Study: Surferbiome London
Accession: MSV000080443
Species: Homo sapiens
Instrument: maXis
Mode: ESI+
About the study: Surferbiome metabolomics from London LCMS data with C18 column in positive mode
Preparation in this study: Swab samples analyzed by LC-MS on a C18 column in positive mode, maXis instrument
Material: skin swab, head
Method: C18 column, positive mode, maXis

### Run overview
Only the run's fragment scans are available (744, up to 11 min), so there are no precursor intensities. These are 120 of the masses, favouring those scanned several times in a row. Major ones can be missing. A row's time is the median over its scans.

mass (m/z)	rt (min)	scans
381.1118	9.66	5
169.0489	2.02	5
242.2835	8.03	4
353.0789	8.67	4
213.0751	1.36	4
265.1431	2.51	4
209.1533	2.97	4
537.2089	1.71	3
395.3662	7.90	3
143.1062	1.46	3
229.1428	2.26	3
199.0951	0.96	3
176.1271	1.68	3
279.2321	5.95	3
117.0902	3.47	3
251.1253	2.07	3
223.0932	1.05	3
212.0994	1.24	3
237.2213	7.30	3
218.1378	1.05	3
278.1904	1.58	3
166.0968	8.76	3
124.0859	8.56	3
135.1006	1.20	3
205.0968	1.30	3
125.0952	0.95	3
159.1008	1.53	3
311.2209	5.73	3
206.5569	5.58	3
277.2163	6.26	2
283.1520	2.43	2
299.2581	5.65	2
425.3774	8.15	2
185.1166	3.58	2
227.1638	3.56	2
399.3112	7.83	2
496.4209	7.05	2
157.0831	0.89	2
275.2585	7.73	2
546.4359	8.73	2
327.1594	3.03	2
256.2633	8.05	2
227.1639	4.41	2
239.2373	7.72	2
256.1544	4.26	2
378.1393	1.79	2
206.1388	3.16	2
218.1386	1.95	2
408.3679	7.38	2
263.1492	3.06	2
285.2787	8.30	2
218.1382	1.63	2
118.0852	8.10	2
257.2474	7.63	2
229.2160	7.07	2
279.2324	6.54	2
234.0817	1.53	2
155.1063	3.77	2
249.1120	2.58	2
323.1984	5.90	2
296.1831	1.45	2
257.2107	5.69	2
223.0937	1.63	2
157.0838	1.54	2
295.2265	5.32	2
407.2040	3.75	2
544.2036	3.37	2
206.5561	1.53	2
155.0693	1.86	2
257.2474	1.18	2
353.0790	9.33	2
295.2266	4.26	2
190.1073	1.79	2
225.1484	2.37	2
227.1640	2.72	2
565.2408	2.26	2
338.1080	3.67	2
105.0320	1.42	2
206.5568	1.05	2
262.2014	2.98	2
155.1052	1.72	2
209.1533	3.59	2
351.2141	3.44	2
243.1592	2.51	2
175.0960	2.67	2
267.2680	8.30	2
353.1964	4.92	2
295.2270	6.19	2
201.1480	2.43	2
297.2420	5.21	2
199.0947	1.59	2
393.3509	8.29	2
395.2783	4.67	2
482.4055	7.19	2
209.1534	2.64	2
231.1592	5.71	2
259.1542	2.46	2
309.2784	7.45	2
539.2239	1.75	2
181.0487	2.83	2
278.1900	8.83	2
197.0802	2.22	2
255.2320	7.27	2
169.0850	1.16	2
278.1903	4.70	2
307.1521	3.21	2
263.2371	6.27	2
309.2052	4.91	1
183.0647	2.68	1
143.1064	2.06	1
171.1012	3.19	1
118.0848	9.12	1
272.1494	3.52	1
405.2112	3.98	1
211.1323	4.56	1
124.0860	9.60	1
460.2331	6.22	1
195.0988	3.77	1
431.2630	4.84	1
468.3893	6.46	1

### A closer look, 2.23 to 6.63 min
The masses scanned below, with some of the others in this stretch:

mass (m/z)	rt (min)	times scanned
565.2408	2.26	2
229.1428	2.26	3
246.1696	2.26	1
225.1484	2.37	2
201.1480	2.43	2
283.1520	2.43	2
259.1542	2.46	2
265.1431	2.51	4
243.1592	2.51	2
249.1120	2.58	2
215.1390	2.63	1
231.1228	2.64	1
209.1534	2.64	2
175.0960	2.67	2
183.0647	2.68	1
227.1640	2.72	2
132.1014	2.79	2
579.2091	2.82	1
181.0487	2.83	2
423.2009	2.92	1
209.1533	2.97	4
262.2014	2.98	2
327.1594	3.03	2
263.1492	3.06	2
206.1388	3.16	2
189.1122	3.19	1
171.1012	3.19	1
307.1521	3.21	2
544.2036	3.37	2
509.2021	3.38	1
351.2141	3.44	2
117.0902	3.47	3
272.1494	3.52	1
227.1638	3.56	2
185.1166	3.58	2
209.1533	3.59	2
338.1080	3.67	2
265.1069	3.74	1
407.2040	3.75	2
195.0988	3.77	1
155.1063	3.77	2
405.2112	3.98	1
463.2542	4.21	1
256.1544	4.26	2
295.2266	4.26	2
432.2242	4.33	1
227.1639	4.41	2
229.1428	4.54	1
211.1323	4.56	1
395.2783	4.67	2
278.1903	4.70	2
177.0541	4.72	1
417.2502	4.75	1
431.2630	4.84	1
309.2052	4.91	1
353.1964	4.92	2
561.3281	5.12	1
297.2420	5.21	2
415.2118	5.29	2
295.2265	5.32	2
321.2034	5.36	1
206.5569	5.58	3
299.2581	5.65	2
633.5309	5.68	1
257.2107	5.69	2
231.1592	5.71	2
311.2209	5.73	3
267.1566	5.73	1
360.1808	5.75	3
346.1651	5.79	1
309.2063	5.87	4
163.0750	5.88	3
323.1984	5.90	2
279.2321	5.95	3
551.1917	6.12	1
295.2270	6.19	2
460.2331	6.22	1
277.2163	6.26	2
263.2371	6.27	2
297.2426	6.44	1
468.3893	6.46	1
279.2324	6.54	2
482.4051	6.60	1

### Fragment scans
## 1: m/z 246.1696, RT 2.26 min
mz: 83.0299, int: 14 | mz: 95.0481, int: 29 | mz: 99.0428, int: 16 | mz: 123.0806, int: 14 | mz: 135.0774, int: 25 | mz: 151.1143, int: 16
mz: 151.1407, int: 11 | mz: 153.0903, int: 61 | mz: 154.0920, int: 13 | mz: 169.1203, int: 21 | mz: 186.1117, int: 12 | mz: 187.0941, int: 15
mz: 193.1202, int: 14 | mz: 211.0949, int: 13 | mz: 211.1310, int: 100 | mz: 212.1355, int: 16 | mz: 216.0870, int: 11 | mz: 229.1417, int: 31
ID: The ion is C12H24NO4+.
Fragment ions:
- m/z 229.1417 C12H21O4+ (NH3 lost)
- m/z 211.1310 C12H19O3+ (H2O + NH3 lost)
- m/z 186.1117 C9H16NO3+ (C3H8O lost)
- m/z 153.0903 C9H13O2+
- m/z 123.0806 C8H11O+
- m/z 99.0428 C5H7O2+
- m/z 95.0481 C6H7O+

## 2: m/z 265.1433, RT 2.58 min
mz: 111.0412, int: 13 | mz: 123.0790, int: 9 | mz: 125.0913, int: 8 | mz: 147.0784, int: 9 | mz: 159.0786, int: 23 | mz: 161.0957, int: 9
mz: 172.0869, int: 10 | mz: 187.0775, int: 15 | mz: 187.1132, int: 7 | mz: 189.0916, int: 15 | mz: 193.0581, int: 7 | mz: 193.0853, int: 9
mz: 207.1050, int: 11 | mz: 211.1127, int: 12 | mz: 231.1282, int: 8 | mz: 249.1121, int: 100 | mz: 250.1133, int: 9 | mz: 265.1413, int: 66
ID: The ion is C15H21O4+.
Fragment ions:
- m/z 265.1413 precursor
- m/z 249.1121 C14H17O4+ (CH4 lost)
- m/z 193.0853 C11H13O3+ (C4H8O lost)
- m/z 172.0869 C12H12O+•
- m/z 161.0957 C11H13O+
- m/z 123.0790 C8H11O+
Ranked candidates for C15H20O4 [M+H]+:
- Michelenolide, C=C1C(=O)OC2C1CCC1(C)OC1CCC1(C)OC21, p=0.13
- 11,13-Dehydroeriolin, C=C1C(=O)OC2CC3(C)OC3CCC3(C)OC3CC12, p=0.07
- 14-Hydroxy-Parthenolide, C=C1C(=O)OC2C1CCC(CO)=CCCC1(C)OC21, p=0.04
- C=C1C(=O)OC2C1C(O)CC(C)=CCCC1(C)OC21, p=0.03
- something else, p=0.73

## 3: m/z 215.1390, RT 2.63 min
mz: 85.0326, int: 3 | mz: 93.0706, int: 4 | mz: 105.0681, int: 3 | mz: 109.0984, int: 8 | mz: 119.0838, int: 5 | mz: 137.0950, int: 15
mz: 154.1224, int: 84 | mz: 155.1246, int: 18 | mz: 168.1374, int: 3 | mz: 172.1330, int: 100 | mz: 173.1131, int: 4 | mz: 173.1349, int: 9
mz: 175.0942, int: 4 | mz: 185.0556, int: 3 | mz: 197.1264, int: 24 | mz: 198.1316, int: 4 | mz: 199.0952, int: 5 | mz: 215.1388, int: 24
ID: Ion C10H19N2O3+, likely [M+H]+ of C10H18N2O3; structure open.
Fragment ions:
- m/z 215.1388 precursor
- m/z 197.1264 C10H17N2O2+ (H2O lost)
- m/z 172.1330 C9H18NO2+ (HNCO lost)
- m/z 154.1224 C9H16NO+ (CH3NO2 lost)
- m/z 137.0950 C9H13O+ (CH6N2O2 lost)
Ranked candidates for C10H18N2O3 [M+H]+:
- Dethiobiotin, CC1NC(=O)NC1CCCCCC(=O)O, p=0.38
- 2-[1-[(carbamoylamino)methyl]cyclohexyl]acetic acid, NC(=O)NCC1(CC(=O)O)CCCCC1, p=0.16
- something else, p=0.46

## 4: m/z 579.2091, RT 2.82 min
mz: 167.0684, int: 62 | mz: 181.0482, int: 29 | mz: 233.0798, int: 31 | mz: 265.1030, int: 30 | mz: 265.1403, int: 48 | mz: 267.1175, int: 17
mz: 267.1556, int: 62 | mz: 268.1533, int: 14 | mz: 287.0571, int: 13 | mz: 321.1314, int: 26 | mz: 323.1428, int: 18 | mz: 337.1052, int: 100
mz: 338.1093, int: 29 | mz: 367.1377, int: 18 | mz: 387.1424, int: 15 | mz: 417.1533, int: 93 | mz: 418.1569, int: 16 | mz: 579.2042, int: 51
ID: Precursor loses C6H10O5 to 417.1533.

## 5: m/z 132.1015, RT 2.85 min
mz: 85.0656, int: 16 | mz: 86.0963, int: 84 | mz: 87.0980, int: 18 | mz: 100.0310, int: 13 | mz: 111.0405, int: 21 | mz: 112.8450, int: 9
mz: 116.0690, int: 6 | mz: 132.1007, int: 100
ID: Ion C6H14NO2+, likely [M+H]+ of C6H13NO2; structure open.
Fragment ions:
- m/z 132.1007 precursor
- m/z 86.0963 C5H12N+ (CH2O2 lost)
Ranked candidates for C6H13NO2 [M+H]+:
- Leucine, CC(C)CC(N)C(=O)O, p=0.26
- Isoleucine, CCC(C)C(N)C(=O)O, p=0.04
- something else, p=0.70

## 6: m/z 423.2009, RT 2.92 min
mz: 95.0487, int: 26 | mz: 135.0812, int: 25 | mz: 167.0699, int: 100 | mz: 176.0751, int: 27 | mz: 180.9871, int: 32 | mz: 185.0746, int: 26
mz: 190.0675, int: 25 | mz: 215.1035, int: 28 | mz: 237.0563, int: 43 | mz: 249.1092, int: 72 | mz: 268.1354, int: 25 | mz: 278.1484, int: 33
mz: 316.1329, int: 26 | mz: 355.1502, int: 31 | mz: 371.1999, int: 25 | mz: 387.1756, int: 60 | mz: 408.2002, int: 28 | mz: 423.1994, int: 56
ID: Best ion formula, uncertain: C22H31O8+. A better scan would help confirm this. Some main peaks are unassigned, so the spectrum may be mixed.

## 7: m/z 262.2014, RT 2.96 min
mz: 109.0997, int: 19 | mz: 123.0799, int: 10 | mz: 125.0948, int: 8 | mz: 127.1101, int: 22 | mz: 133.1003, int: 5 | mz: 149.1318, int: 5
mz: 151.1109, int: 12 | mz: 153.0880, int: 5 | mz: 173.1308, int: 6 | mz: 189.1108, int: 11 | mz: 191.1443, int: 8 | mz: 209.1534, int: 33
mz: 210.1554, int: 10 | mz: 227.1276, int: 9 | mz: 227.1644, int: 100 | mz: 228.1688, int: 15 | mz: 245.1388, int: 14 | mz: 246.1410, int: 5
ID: Ion C13H28NO4+, likely [M+NH4]+ of C13H24O4; structure open.
Fragment ions:
- m/z 227.1644 C13H23O3+ (H2O + NH3 lost)
- m/z 209.1534 C13H21O2+ (2 H2O + NH3 lost)
- m/z 189.1108 C9H17O4+ (C4H11N lost)
- m/z 173.1308 C13H17+
- m/z 151.1109 C10H15O+
- m/z 149.1318 C11H17+
- m/z 133.1003 C10H13+
- m/z 125.0948 C8H13O+
- m/z 123.0799 C8H11O+

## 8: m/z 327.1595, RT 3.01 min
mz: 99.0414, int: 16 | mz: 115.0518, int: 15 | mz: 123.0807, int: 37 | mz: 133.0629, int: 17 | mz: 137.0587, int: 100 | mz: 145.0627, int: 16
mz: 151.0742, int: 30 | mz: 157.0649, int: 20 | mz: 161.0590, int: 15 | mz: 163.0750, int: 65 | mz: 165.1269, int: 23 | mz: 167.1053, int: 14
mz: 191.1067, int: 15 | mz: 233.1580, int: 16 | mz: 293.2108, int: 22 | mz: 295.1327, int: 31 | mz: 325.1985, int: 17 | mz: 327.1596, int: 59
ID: The ion is C20H23O4+.
Fragment ions:
- m/z 327.1596 precursor
- m/z 295.1327 C19H19O3+ (CH4O lost)
- m/z 191.1067 C12H15O2+
- m/z 167.1053 C10H15O2+
- m/z 165.1269 C11H17O+
- m/z 163.0750 C10H11O2+
- m/z 161.0590 C10H9O2+
- m/z 157.0649 C11H9O+
- m/z 151.0742 C9H11O2+
- m/z 137.0587 C8H9O2+
- m/z 123.0807 C8H11O+

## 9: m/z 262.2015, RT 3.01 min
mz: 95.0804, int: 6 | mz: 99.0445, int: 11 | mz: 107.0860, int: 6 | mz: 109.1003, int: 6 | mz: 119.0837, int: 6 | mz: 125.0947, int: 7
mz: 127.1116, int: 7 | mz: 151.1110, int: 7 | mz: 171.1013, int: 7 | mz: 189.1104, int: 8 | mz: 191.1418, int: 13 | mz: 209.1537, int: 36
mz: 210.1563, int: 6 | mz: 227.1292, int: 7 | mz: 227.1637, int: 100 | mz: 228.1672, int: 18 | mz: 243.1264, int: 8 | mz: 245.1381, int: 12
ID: Ion C13H28NO4+, likely [M+NH4]+ of C13H24O4; structure open.
Fragment ions:
- m/z 227.1637 C13H23O3+ (H2O + NH3 lost)
- m/z 209.1537 C13H21O2+ (2 H2O + NH3 lost)
- m/z 191.1418 C13H19O+
- m/z 189.1104 C9H17O4+ (C4H11N lost)
- m/z 151.1110 C10H15O+
- m/z 127.1116 C8H15O+
- m/z 125.0947 C8H13O+
- m/z 109.1003 C8H13+
- m/z 107.0860 C8H11+
- m/z 99.0445 C5H7O2+

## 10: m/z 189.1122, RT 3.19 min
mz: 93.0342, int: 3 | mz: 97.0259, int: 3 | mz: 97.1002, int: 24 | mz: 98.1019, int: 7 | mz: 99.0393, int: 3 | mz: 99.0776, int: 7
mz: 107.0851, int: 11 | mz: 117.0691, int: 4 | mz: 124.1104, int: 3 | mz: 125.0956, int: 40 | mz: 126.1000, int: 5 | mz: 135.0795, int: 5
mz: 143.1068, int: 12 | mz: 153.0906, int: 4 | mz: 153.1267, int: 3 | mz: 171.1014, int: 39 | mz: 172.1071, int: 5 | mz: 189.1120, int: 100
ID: Formula C9H16O4, ion [M+H]+. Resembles Azelaic acid (O=C(O)CCCCCCCC(=O)O) but not peak for peak; possibly an isomer.
Fragment ions:
- m/z 189.1120 precursor
- m/z 171.1014 C9H15O3+ (H2O lost)
- m/z 153.0906 C9H13O2+ (2 H2O lost)
- m/z 143.1068 C8H15O2+ (CH2O2 lost)
- m/z 135.0795 C9H11O+ (3 H2O lost)
- m/z 125.0956 C8H13O+ (CH2O2 + H2O lost)
- m/z 107.0851 C8H11+
- m/z 97.1002 C7H13+ (C2H4O4 lost)

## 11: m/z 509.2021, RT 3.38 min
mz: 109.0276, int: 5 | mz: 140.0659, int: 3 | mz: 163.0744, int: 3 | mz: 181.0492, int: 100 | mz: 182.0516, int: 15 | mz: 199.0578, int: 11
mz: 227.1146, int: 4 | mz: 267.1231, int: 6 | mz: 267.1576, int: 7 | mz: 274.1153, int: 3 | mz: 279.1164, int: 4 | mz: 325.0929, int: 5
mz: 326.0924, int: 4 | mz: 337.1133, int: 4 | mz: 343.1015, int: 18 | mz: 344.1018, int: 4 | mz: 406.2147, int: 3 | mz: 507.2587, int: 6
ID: Ion C25H33O11+, likely [M+H]+ of C25H32O11; structure open.
Fragment ions:
- m/z 343.1015 C15H19O9+
- m/z 267.1576 C15H23O4+
- m/z 267.1231 C14H19O5+
- m/z 181.0492 C9H9O4+
- m/z 109.0276 C6H5O2+

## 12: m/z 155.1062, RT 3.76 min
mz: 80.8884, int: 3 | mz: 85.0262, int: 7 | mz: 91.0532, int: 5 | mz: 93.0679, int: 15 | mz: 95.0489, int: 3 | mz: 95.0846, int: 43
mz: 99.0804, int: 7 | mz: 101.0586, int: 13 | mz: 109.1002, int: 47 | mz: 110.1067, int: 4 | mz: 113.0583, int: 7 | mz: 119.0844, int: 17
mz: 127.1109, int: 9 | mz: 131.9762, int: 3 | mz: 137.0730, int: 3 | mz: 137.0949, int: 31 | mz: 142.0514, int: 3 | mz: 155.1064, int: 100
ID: The ion is C9H15O2+.
Fragment ions:
- m/z 155.1064 precursor
- m/z 137.0949 C9H13O+ (H2O lost)
- m/z 127.1109 C8H15O+ (CO lost)
- m/z 119.0844 C9H11+ (2 H2O lost)
- m/z 113.0583 C6H9O2+ (C3H6 lost)
- m/z 109.1002 C8H13+ (CH2O2 lost)
- m/z 101.0586 C5H9O2+ (C4H6 lost)
- m/z 99.0804 C6H11O+ (C3H4O lost)
- m/z 95.0846 C7H11+ (C2H4O2 lost)
- m/z 95.0489 C6H7O+ (C3H8O lost)
- m/z 91.0532 C7H7+

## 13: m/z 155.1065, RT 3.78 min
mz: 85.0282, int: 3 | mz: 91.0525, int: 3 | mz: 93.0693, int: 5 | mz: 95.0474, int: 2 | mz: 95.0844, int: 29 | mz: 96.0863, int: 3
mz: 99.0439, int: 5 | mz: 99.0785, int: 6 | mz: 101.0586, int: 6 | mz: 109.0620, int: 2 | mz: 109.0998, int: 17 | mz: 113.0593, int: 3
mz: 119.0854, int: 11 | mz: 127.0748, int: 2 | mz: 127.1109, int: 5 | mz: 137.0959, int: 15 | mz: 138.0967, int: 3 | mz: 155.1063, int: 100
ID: The ion is C9H15O2+.
Fragment ions:
- m/z 155.1063 precursor
- m/z 137.0959 C9H13O+ (H2O lost)
- m/z 127.1109 C8H15O+ (CO lost)
- m/z 127.0748 C7H11O2+ (C2H4 lost)
- m/z 119.0854 C9H11+ (2 H2O lost)
- m/z 113.0593 C6H9O2+ (C3H6 lost)
- m/z 109.0998 C8H13+ (CH2O2 lost)
- m/z 101.0586 C5H9O2+ (C4H6 lost)
- m/z 99.0439 C5H7O2+ (C4H8 lost)
- m/z 95.0844 C7H11+ (C2H4O2 lost)
- m/z 93.0693 C7H9+ (C2H6O2 lost)
- m/z 85.0282 C4H5O2+ (C5H10 lost)

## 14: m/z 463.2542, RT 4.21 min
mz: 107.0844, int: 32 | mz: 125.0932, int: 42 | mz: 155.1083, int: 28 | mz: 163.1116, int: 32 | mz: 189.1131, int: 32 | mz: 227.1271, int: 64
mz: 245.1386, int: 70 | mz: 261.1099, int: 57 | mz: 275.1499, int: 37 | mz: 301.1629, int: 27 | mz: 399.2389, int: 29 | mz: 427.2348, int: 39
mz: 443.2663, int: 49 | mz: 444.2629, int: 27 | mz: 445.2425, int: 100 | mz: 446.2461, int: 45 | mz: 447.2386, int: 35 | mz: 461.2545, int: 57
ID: Best ion formula, uncertain: C22H39O10+.

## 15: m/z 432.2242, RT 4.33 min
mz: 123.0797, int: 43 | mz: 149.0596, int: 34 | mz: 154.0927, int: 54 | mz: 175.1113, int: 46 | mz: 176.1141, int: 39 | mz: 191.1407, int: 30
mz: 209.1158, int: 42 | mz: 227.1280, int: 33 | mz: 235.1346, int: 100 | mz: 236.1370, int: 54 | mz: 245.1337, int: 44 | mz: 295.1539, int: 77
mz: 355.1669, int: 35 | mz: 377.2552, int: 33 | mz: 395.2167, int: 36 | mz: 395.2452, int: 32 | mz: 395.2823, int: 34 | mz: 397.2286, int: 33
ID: Best ion formula, uncertain: C20H34NO9+. A better scan would help confirm this.

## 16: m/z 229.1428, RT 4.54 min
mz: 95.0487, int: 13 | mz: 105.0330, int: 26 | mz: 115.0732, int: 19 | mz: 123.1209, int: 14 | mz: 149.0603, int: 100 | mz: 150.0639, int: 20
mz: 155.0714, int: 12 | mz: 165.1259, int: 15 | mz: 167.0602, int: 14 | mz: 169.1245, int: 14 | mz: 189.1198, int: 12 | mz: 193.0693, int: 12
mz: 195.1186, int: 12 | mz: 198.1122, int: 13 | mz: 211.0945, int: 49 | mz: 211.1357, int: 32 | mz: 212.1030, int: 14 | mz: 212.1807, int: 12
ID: Best ion formula, uncertain: C12H21O4+. A better scan would help confirm this. Some main peaks are unassigned, so the spectrum may be mixed.

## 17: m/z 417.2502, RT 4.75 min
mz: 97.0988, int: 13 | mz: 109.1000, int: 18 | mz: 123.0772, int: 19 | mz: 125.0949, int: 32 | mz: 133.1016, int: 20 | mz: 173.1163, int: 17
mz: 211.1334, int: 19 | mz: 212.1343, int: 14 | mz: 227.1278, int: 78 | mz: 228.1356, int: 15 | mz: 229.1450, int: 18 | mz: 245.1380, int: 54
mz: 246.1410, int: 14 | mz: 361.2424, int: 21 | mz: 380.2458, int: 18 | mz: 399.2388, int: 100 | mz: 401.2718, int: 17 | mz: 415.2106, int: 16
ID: Best ion formula, uncertain: C21H37O8+. A better scan would help confirm this.

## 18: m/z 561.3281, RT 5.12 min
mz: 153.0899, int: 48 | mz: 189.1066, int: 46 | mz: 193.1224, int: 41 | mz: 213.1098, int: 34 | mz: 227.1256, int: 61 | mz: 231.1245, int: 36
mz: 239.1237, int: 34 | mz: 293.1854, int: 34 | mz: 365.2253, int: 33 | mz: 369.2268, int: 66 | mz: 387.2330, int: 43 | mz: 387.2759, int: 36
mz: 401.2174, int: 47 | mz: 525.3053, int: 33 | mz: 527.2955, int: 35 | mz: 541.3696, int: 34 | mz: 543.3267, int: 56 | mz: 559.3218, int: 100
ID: Best ion formula, uncertain: C28H49O11+. A better scan would help confirm this. Some main peaks are unassigned, so the spectrum may be mixed.

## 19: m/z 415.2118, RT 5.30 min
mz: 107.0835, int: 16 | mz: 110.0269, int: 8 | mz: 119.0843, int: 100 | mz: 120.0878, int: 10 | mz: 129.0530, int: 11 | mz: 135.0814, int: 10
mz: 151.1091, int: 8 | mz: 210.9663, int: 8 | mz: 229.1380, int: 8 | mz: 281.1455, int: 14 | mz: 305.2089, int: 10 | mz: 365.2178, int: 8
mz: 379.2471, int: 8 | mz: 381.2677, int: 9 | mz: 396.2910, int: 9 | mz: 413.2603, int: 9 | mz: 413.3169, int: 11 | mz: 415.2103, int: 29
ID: The ion is C24H31O6+.
Fragment ions:
- m/z 415.2103 precursor
- m/z 119.0843 C9H11+

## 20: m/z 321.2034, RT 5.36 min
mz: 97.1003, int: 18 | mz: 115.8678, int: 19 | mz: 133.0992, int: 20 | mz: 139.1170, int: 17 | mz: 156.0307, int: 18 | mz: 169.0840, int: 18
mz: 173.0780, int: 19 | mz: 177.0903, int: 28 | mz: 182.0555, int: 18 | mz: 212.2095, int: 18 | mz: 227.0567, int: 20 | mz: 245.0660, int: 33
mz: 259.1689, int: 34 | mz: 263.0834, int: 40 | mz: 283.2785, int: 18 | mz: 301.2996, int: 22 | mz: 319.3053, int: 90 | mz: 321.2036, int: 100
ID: Small ions: 97.1003 C7H13+.

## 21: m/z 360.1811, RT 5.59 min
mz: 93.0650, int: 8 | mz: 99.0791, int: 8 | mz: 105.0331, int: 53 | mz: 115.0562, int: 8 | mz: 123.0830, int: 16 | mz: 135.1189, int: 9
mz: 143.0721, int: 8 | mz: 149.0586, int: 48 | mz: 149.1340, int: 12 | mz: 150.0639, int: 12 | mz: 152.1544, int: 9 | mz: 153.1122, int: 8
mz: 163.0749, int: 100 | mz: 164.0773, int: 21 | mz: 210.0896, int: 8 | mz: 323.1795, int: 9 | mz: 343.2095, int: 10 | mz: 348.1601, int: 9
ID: The ion is C20H26NO5+.
Fragment ions:
- m/z 210.0896 C14H12NO+
- m/z 163.0749 C10H11O2+
- m/z 149.0586 C9H9O2+
- m/z 105.0331 C7H5O+
- m/z 99.0791 C6H11O+
Ranked candidates for C20H22O5 [M+NH4]+:
- Di(propylene glycol) dibenzoate, CC(COCC(C)OC(=O)c1ccccc1)OC(=O)c1ccccc1, p=0.31
- 2-(2-benzoyloxypropoxy)propyl benzoate, CC(COC(=O)c1ccccc1)OCC(C)OC(=O)c1ccccc1, p=0.05
- something else, p=0.64

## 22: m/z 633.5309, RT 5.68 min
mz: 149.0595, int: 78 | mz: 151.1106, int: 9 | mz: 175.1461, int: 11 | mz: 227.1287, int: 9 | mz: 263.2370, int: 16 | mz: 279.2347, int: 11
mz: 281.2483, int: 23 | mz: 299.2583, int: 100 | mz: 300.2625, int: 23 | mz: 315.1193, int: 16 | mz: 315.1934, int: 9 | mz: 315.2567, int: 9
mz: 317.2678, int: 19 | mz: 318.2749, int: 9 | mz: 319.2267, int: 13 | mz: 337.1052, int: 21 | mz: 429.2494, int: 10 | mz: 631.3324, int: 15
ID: Best ion formula, uncertain: C36H73O8+. This spectrum alone may not be enough to confirm it.
Fragment ions:
- m/z 319.2267 C20H31O3+
- m/z 317.2678 C18H37O4+
- m/z 299.2583 C18H35O3+
- m/z 263.2370 C18H31O+
- m/z 151.1106 C10H15O+
- m/z 149.0595 C9H9O2+

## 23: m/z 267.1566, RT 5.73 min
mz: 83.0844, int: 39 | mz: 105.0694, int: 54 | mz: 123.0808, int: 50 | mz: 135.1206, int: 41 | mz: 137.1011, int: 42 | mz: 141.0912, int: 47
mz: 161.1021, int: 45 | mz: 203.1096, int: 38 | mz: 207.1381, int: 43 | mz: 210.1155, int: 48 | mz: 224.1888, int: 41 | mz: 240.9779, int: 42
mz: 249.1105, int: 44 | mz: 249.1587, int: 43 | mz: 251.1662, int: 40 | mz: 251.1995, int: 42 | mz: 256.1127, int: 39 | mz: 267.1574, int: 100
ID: Best ion formula, uncertain: C13H24NaO4+. Another ion of the same compound would help confirm this. Some main peaks are unassigned, so the spectrum may be mixed.

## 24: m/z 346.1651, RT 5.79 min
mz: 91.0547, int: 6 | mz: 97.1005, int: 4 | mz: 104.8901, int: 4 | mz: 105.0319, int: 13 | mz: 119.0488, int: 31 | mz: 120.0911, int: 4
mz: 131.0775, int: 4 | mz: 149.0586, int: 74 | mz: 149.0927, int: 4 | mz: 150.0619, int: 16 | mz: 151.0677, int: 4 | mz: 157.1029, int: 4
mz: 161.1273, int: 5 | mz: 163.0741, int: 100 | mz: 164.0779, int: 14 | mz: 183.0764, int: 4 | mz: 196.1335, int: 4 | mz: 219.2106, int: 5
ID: Ion C19H24NO5+, likely [M+NH4]+ of C19H20O5; structure open.
Fragment ions:
- m/z 163.0741 C10H11O2+
- m/z 149.0586 C9H9O2+
- m/z 119.0488 C8H7O+
- m/z 91.0547 C7H7+
Ranked candidates for C19H20O5 [M+NH4]+:
- 2-(2-benzoyloxyethoxy)ethyl 4-methylbenzoate, Cc1ccc(C(=O)OCCOCCOC(=O)c2ccccc2)cc1, p=0.40
- something else, p=0.60

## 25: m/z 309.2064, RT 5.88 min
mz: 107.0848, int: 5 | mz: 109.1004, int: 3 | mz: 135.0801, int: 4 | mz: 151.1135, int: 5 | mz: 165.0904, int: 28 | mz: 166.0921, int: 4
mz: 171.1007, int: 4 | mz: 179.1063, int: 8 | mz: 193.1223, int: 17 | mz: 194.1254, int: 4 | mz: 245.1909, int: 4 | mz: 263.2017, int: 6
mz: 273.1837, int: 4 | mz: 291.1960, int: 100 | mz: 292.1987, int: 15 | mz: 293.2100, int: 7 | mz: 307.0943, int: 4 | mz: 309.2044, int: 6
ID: Ion C18H29O4+, likely [M+H]+ of C18H28O4; structure open.
Fragment ions:
- m/z 309.2044 precursor
- m/z 291.1960 C18H27O3+ (H2O lost)
- m/z 273.1837 C18H25O2+ (2 H2O lost)
- m/z 193.1223 C12H17O2+
- m/z 179.1063 C11H15O2+
- m/z 171.1007 C9H15O3+
- m/z 165.0904 C10H13O2+
- m/z 107.0848 C8H11+
Ranked candidates for C18H28O4 [M+H]+:
- CCCc1oc(C(=O)CCCCCCCC(=O)O)c(C)c1C (in silico), p=0.13
- something else, p=0.87

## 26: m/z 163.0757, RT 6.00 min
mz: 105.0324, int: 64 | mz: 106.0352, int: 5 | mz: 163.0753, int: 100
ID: The ion is C10H11O2+. May be an in-source fragment.
Fragment ions:
- m/z 163.0753 precursor
- m/z 105.0324 C7H5O+ (C3H6O lost)

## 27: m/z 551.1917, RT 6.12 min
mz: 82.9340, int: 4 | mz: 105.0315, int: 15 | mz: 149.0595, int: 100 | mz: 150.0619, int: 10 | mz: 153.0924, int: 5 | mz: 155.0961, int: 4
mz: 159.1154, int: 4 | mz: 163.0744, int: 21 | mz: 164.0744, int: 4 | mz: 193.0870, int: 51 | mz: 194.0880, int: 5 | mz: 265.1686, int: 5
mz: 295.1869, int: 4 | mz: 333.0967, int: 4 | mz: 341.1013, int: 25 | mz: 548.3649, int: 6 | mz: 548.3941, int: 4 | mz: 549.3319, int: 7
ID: Best ion formula, uncertain: C30H31O10+. Another ion of the same compound would help confirm this.
Fragment ions:
- m/z 341.1013 C19H17O6+
- m/z 333.0967 C17H17O7+
- m/z 163.0744 C10H11O2+
- m/z 159.1154 C12H15+
- m/z 149.0595 C9H9O2+

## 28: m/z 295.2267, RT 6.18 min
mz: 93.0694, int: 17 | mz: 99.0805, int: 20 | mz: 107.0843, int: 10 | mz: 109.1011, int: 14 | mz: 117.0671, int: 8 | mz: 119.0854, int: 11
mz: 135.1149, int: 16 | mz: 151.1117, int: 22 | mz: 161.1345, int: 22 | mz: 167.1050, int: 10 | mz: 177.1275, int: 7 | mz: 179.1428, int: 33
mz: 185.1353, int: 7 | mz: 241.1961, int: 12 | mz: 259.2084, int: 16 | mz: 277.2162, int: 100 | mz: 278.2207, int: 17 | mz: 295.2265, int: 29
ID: The ion is C18H31O3+.
Fragment ions:
- m/z 295.2265 precursor
- m/z 277.2162 C18H29O2+ (H2O lost)
- m/z 179.1428 C12H19O+
- m/z 177.1275 C12H17O+
- m/z 167.1050 C10H15O2+
- m/z 151.1117 C10H15O+
- m/z 119.0854 C9H11+
- m/z 109.1011 C8H13+
- m/z 107.0843 C8H11+
- m/z 99.0805 C6H11O+
- m/z 93.0694 C7H9+

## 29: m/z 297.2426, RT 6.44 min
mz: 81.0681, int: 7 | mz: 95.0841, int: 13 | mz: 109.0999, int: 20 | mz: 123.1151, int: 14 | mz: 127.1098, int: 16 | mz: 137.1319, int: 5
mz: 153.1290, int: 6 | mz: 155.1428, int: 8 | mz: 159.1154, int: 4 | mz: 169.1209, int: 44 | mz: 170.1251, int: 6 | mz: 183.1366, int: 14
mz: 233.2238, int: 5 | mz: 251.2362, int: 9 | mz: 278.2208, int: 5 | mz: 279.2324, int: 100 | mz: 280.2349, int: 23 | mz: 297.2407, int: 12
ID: The ion is C18H33O3+.
Fragment ions:
- m/z 297.2407 precursor
- m/z 279.2324 C18H31O2+ (H2O lost)
- m/z 251.2362 C17H31O+ (CH2O2 lost)
- m/z 183.1366 C11H19O2+
- m/z 169.1209 C10H17O2+
- m/z 159.1154 C12H15+
- m/z 155.1428 C10H19O+
- m/z 137.1319 C10H17+
- m/z 109.0999 C8H13+

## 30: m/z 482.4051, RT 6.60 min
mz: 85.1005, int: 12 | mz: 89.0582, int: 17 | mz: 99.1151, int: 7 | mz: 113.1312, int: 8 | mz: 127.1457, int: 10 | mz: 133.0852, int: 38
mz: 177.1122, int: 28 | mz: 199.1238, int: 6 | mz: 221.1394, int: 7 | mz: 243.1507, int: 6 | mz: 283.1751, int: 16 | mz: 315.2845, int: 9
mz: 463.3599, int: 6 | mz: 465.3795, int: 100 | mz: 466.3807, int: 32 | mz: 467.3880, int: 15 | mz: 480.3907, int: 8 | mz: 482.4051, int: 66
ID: Ion C25H56NO7+, likely [M+NH4]+ of C25H52O7; structure open. Class: Organooxygen compounds.
Fragment ions:
- m/z 482.4051 precursor
- m/z 465.3795 C25H53O7+ (NH3 lost)
- m/z 283.1751 C12H27O7+
- m/z 113.1312 C8H17+
- m/z 85.1005 C6H13+
Ranked candidates for C25H52O7 [M+NH4]+:
- CCCCCCCCCCCCCOCCOCCOCCOCCOCCOCCO, p=0.17
- CC(C)CCCCCCCCCCOCCOCCOCCOCCOCCOCCO, p=0.15
- something else, p=0.68

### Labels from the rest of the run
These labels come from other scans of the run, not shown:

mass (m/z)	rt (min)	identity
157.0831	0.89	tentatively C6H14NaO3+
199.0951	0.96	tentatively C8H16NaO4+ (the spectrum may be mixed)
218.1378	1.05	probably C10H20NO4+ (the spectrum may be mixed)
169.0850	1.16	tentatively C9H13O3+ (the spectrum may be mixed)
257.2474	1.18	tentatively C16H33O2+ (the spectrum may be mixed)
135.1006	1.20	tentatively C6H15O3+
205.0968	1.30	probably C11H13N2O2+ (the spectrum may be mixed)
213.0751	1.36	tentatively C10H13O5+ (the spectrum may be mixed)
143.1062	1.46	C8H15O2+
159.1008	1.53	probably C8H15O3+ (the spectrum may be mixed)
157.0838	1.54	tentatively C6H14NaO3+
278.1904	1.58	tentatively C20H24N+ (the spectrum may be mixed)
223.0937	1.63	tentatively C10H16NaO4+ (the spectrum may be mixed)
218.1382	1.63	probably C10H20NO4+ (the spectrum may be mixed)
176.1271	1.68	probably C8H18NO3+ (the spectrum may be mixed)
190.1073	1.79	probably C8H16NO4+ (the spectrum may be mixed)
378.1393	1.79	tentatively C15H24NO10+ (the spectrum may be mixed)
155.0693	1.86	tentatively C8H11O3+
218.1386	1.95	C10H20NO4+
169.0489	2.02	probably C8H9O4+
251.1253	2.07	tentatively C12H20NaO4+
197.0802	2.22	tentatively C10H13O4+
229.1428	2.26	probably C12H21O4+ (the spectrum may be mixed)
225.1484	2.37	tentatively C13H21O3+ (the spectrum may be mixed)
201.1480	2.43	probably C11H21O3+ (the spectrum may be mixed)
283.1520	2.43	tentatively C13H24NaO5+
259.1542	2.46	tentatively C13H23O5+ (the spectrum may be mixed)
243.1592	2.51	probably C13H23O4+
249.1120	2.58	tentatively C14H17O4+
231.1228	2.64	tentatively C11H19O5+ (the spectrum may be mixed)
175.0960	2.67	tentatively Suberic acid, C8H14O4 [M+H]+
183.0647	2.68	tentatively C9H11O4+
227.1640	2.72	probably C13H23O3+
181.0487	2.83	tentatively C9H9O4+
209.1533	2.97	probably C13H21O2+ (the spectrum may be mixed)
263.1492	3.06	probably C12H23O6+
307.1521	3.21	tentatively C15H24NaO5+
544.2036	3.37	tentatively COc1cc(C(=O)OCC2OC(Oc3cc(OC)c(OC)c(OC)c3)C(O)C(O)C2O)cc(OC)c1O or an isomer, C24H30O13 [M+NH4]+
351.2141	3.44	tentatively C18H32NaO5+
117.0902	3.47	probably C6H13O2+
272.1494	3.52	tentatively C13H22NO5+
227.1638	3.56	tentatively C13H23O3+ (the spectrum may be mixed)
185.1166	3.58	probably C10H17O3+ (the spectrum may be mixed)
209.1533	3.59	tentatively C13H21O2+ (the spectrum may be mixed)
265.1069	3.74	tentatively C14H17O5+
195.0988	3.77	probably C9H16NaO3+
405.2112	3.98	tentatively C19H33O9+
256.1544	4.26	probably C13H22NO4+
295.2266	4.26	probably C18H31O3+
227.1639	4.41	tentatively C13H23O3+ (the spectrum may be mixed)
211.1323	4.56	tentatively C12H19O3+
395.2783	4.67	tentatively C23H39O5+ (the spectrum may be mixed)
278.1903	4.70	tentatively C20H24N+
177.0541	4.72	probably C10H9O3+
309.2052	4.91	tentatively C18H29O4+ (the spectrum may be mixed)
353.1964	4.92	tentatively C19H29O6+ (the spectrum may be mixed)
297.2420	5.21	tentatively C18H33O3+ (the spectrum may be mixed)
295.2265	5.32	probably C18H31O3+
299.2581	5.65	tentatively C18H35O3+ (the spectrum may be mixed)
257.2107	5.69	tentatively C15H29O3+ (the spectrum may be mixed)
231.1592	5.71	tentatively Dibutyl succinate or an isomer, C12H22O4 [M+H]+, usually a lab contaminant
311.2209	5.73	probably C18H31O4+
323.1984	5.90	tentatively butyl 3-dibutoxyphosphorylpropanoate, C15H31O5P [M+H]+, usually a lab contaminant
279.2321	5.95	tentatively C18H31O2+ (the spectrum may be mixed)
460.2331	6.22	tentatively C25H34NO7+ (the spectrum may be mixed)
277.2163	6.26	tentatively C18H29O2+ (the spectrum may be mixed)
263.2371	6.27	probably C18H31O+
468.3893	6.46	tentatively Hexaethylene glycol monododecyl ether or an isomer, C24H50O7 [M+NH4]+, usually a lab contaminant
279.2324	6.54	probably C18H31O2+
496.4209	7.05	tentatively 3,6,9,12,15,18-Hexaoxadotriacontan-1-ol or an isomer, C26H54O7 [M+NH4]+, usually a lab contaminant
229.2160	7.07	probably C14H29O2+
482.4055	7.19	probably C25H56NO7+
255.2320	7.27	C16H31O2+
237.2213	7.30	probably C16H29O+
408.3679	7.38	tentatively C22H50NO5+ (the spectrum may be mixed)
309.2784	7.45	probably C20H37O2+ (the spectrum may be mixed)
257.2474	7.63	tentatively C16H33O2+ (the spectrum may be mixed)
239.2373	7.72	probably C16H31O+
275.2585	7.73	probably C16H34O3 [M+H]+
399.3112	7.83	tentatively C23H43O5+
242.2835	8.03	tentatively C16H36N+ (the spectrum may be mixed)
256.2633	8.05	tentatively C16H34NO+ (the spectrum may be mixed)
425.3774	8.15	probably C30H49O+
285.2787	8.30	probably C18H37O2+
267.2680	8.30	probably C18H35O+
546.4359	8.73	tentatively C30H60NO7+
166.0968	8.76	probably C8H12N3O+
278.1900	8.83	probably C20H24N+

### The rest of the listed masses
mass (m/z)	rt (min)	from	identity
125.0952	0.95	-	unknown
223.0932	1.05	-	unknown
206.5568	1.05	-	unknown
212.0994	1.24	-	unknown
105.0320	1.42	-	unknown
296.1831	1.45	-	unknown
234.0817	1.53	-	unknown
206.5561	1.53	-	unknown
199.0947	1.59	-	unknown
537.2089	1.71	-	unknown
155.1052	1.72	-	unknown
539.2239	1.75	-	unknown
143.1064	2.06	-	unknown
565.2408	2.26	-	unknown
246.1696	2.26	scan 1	C12H24NO4+
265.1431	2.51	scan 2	C15H21O4+
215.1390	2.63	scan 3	probably C10H18N2O3 [M+H]+
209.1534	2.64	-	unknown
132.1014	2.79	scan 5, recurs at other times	probably C6H13NO2 [M+H]+ (perhaps background, or a peak's tail)
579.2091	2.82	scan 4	unknown
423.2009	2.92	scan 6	tentatively C22H31O8+ (the spectrum may be mixed)
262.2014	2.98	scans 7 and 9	probably C13H24O4 [M+NH4]+
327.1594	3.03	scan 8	C20H23O4+
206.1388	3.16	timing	probably [M+NH4]+ of the molecule that gives 189.1122 (tentatively Azelaic acid or an isomer)
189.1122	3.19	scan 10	tentatively Azelaic acid or an isomer, C9H16O4 [M+H]+
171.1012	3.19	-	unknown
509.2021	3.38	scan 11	probably C25H32O11 [M+H]+
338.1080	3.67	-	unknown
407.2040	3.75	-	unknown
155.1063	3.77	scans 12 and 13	C9H15O2+
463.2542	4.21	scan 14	tentatively C22H39O10+
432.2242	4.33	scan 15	tentatively C20H34NO9+
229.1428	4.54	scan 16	tentatively C12H21O4+ (the spectrum may be mixed)
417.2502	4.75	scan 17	tentatively C21H37O8+
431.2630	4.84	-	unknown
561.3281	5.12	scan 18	tentatively C28H49O11+ (the spectrum may be mixed)
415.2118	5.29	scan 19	C24H31O6+
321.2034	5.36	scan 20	unknown
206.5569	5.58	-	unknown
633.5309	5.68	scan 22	tentatively C36H73O8+
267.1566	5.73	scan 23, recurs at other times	tentatively C13H24NaO4+ (the spectrum may be mixed) (perhaps background, or a peak's tail)
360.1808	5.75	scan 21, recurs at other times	C20H26NO5+ (perhaps background, or a peak's tail)
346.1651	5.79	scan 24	probably C19H20O5 [M+NH4]+
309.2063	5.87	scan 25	probably C18H28O4 [M+H]+
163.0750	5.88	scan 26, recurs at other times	C10H11O2+ (perhaps background, or a peak's tail)
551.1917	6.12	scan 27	tentatively C30H31O10+
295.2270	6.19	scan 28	C18H31O3+
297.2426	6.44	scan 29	C18H33O3+
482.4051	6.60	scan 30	probably C25H52O7 [M+NH4]+
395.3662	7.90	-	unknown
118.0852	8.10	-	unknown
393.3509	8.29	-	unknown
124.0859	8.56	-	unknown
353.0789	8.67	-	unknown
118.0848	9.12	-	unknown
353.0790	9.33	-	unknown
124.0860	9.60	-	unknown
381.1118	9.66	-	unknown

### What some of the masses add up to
- At 3.19 min, 2 masses probably come from one molecule, tentatively Azelaic acid or an isomer (C9H16O4): 189.1122 [M+H]+ and 206.1388 [M+NH4]+.